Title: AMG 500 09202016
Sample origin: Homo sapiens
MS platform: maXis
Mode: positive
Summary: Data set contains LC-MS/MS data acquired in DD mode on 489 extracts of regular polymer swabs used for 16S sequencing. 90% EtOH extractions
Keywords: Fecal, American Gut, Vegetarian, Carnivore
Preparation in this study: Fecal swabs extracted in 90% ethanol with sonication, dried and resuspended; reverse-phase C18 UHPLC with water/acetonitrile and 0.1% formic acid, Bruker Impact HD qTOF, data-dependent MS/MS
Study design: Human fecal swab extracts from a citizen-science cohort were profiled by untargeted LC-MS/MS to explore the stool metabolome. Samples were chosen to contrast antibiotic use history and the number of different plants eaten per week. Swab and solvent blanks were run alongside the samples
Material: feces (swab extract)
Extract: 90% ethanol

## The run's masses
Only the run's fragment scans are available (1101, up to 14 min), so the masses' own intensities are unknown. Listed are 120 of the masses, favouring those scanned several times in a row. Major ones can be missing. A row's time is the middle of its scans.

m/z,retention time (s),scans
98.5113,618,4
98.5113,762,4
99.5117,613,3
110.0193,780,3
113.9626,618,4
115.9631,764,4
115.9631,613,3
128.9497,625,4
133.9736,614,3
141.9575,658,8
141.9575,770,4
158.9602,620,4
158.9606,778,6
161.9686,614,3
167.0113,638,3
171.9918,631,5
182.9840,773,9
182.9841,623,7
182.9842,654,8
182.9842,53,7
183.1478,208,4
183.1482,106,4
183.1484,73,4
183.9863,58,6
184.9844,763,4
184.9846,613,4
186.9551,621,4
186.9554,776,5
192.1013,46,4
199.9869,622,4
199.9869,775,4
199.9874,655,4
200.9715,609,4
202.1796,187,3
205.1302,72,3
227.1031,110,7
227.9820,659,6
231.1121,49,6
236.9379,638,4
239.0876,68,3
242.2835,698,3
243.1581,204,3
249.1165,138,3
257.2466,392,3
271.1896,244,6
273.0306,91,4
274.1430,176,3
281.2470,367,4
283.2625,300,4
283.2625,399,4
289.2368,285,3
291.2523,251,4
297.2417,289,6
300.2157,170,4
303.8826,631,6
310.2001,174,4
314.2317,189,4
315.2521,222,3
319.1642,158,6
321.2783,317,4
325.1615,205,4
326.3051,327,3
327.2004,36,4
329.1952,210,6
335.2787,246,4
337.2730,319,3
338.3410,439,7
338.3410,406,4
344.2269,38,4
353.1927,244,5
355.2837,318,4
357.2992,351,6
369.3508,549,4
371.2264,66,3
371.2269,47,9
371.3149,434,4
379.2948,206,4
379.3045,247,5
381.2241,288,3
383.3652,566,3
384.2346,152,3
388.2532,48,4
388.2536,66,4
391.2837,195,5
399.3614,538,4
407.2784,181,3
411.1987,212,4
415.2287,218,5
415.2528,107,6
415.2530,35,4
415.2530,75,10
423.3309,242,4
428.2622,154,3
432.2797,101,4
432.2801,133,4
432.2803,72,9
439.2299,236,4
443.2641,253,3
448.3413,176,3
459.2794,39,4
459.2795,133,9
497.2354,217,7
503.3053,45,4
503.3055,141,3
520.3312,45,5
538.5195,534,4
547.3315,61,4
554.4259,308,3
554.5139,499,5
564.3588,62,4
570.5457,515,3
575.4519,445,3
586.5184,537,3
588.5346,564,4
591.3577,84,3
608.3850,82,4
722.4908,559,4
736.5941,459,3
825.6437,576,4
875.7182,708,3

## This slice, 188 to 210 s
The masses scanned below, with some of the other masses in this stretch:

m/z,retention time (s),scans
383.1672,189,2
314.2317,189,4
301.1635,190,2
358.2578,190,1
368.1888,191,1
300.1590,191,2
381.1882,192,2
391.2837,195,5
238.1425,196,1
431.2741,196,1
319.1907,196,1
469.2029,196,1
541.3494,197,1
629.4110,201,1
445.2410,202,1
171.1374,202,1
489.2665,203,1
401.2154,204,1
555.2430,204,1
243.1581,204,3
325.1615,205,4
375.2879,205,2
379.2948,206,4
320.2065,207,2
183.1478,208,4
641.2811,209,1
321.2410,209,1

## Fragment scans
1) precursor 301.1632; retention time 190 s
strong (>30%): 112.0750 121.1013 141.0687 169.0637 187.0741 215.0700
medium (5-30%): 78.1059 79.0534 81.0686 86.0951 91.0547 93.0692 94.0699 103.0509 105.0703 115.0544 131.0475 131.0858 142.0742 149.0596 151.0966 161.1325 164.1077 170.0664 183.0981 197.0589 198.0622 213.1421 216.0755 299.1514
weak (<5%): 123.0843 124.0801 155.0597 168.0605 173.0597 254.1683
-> Small ions: 93.0692 C7H9+, 86.0951 C5H12N+, 81.0686 C6H9+, 79.0534 C6H7+. Commonly read as 86.0951 (leucine or isoleucine immonium), though other structures fit. Formula: undetermined. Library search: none.

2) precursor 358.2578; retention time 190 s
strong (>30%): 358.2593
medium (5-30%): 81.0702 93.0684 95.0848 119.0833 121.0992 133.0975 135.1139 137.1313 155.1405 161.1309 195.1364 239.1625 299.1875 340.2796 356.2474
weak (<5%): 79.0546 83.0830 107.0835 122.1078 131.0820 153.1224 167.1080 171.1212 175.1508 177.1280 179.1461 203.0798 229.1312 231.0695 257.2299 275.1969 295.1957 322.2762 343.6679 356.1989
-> Small ions: 137.1313 C10H17+, 95.0848 C7H11+, 93.0684 C7H9+, 81.0702 C6H9+. Formula candidates: C19H36NO5+ 0.39. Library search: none.

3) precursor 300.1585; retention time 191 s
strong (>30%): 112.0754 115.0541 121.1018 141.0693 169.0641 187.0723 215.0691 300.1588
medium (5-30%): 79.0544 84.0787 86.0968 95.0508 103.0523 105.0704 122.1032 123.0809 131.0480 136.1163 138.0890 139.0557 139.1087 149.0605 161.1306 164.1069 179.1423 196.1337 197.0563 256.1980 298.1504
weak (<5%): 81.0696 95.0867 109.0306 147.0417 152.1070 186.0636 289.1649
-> [M+H]+ of C18H21NO3; best candidate, uncertain: O=C(C=CC=CC=Cc1ccc(O)c(O)c1)N1CCCCC1.
Possible structures for C18H21NO3 [M+H]+ (probability):
O=C(C=CC=CC=Cc1ccc(O)c(O)c1)N1CCCCC1 61%
something else 39%
Fragment ions:
m/z 79.0544 C6H7+
m/z 81.0696 C6H9+
m/z 86.0968 C5H12N+
m/z 112.0754 C6H10NO+
m/z 115.0541 C9H7+
m/z 131.0480 C9H7O+
m/z 141.0693 C11H9+
m/z 161.1306 C12H17+
m/z 169.0641 C12H9O+
m/z 179.1423 C12H19O+
m/z 215.0691 C13H11O3+
m/z 300.1588 precursor

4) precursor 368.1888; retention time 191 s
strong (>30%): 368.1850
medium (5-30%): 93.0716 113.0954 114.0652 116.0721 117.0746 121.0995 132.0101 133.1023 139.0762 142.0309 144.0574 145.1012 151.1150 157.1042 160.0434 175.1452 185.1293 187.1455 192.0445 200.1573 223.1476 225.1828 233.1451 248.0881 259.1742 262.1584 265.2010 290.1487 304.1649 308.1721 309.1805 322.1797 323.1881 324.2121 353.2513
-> Tentative composition C19H30NO4S+. This scan alone may not settle the call.

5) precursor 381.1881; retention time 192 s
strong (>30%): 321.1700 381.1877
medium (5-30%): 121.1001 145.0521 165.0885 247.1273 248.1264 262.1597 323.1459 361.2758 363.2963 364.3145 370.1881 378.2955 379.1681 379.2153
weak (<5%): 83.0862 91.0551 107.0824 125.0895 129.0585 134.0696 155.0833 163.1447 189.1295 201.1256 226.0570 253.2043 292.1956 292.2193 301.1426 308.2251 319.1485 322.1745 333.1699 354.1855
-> Composition C18H30NaO7+; not identified further. This scan alone may not settle the call.

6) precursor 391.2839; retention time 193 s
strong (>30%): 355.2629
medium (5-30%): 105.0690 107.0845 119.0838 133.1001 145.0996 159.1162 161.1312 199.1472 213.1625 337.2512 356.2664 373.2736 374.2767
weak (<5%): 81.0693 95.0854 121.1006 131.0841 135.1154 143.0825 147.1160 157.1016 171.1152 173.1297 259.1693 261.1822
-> [M+H-H2O]+ of cholic acid (C24H40O5); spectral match. C12CCC(C(C)CCC(=O)O)C1(C)C(O)CC1C2C(O)CC2CC(O)CCC21C Alternative with the same formula: Muricholic acid (CC(CCC(=O)O)C1CCC2C3C(O)C(O)C4CC(O)CCC4(C)C3CCC12C).
Fragment ions:
m/z 105.0690 C8H9+
m/z 107.0845 C8H11+
m/z 119.0838 C9H11+
m/z 121.1006 C9H13+
m/z 131.0841 C10H11+
m/z 133.1001 C10H13+
m/z 135.1154 C10H15+
m/z 145.0996 C11H13+
m/z 147.1160 C11H15+
m/z 159.1162 C12H15+
m/z 161.1312 C12H17+
m/z 171.1152 C13H15+
m/z 199.1472 C15H19+
m/z 213.1625 C16H21+
m/z 261.1822 C17H25O2+
m/z 337.2512 C24H33O+

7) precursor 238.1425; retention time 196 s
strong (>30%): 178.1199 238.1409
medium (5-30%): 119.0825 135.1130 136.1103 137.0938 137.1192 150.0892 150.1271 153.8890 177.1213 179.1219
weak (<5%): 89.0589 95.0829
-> Composition C13H20NO3+; not identified further. This scan alone may not settle the call. Some main peaks are unassigned, so the spectrum may be mixed.

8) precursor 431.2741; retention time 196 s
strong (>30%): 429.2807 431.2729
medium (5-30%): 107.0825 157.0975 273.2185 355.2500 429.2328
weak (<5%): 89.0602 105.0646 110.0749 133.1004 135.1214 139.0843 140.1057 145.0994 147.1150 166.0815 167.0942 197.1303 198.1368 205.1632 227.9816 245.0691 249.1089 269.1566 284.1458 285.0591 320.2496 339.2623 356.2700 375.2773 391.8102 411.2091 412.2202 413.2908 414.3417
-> Small ions: 145.0994 C11H13+, 133.1004 C10H13+, 105.0646 C3H9N2O2+. Formula: undetermined. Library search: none.

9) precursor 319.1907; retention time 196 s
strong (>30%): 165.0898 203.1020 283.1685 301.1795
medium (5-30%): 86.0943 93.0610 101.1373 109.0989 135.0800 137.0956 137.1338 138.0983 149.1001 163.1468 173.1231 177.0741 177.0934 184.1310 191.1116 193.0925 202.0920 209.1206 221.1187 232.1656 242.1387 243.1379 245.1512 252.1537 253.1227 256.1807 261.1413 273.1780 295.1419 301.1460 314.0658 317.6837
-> Tentative composition C19H27O4+.

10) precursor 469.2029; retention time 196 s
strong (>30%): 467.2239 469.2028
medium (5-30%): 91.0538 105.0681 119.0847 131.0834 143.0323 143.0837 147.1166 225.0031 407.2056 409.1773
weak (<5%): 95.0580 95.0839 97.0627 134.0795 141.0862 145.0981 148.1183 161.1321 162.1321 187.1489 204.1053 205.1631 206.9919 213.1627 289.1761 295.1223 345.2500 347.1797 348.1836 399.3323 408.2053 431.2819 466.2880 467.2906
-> Tentative composition C21H34NaO10+. Another ion of the same compound would help confirm this.

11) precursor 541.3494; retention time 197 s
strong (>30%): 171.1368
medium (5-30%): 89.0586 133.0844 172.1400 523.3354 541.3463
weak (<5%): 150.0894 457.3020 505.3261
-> Neutral losses: H2O to 523.3354. Small ions: 89.0586 C4H9O2+. Formula candidates: C28H49N2O8+ 0.29. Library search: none.

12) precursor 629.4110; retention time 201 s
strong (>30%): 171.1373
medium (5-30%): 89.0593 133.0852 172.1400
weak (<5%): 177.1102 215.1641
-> [M+H]+ of C30H60O13; best candidate, uncertain: CCCCCCCC(=O)OCCOCCOCCOCCOCCOCCOCCOCCOCCOCCOCCO.
Possible structures for C30H60O13 [M+H]+ (probability):
CCCCCCCC(=O)OCCOCCOCCOCCOCCOCCOCCOCCOCCOCCOCCO 68%
CCCCC(CC)C(=O)OCCOCCOCCOCCOCCOCCOCCOCCOCCOCCOCCO 7%
something else 25%
Fragment ions:
m/z 89.0593 C4H9O2+
m/z 133.0852 C6H13O3+
m/z 171.1373 C10H19O2+
m/z 177.1102 C8H17O4+

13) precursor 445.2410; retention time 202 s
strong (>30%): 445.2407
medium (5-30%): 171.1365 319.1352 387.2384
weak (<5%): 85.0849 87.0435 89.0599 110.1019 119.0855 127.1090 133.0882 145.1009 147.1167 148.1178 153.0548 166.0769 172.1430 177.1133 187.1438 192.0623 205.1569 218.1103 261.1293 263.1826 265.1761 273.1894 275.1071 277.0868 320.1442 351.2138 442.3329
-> Small ions: 119.0855 C9H11+, 89.0599 C4H9O2+, 87.0435 C4H7O2+. Commonly read as 89.0599 (polyethylene glycol unit), though other structures fit. Formula: undetermined. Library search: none.

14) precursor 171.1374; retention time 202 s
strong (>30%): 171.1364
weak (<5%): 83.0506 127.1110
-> Tentative composition C10H19O2+. May be an in-source fragment.
Fragment ions:
m/z 127.1110 C8H15O+
m/z 171.1364 precursor

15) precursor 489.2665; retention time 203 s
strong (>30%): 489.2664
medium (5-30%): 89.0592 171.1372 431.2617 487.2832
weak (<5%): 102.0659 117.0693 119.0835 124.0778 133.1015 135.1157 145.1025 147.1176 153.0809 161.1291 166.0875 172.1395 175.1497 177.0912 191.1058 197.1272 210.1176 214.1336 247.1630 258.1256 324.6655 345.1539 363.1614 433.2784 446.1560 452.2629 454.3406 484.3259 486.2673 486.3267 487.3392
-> Tentative composition C22H42NaO10+. This scan alone may not settle the call.

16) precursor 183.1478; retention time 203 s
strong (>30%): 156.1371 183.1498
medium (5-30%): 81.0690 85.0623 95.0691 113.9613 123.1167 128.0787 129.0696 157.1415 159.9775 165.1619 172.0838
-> Neutral losses: HCN to 156.1371. Small ions: 123.1167 C9H15+, 81.0690 C6H9+. Formula candidates: C10H19N2O+ 0.13. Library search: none.

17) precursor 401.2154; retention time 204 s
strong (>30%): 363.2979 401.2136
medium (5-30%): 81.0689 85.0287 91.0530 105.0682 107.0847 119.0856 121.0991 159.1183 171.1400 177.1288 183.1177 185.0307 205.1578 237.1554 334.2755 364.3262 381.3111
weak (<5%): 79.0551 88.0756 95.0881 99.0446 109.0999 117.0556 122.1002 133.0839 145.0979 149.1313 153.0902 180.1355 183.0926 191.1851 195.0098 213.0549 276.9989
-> Tentative composition C18H34NaO8+. This scan alone may not settle the call.

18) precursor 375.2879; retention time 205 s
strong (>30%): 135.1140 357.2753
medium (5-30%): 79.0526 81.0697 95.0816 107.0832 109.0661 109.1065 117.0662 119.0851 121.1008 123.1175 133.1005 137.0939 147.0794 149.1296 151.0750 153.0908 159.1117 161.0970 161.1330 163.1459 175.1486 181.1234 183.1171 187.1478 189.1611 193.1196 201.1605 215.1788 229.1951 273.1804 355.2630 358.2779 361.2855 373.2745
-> Composition C24H39O3+; not identified further.

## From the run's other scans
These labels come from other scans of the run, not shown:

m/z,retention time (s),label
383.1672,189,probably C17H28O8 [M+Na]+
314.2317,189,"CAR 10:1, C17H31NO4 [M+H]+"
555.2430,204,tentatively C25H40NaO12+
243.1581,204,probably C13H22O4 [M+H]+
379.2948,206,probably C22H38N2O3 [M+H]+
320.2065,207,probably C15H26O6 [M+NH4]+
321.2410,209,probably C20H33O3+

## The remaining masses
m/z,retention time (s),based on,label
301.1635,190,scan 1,not assigned
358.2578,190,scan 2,not assigned
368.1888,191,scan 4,tentatively C19H30NO4S+
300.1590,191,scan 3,"tentatively O=C(C=CC=CC=Cc1ccc(O)c(O)c1)N1CCCCC1, C18H21NO3 [M+H]+"
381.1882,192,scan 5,probably C18H30NaO7+
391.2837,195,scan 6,"putatively cholic acid or an isomer, C24H40O5 [M+H-H2O]+"
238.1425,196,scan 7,probably C13H20NO3+ (the spectrum may be mixed)
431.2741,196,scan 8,not assigned
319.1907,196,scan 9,tentatively C19H27O4+
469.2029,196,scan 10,tentatively C21H34NaO10+
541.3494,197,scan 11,not assigned
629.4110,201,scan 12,"tentatively CCCCCCCC(=O)OCCOCCOCCOCCOCCOCCOCCOCCOCCOCCOCCO, C30H60O13 [M+H]+, usually a lab contaminant"
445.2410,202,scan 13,not assigned
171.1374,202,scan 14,tentatively C10H19O2+
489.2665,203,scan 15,tentatively C22H42NaO10+
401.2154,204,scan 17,tentatively C18H34NaO8+
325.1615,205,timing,probably [M+Na]+ of the molecule that gives 320.2065 (C15H26O6)
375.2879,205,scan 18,probably C24H39O3+
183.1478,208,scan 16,not assigned
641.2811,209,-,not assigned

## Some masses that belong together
- At 207 s, 2 masses probably come from one molecule, C15H26O6: 320.2065 [M+NH4]+ and 325.1615 [M+Na]+.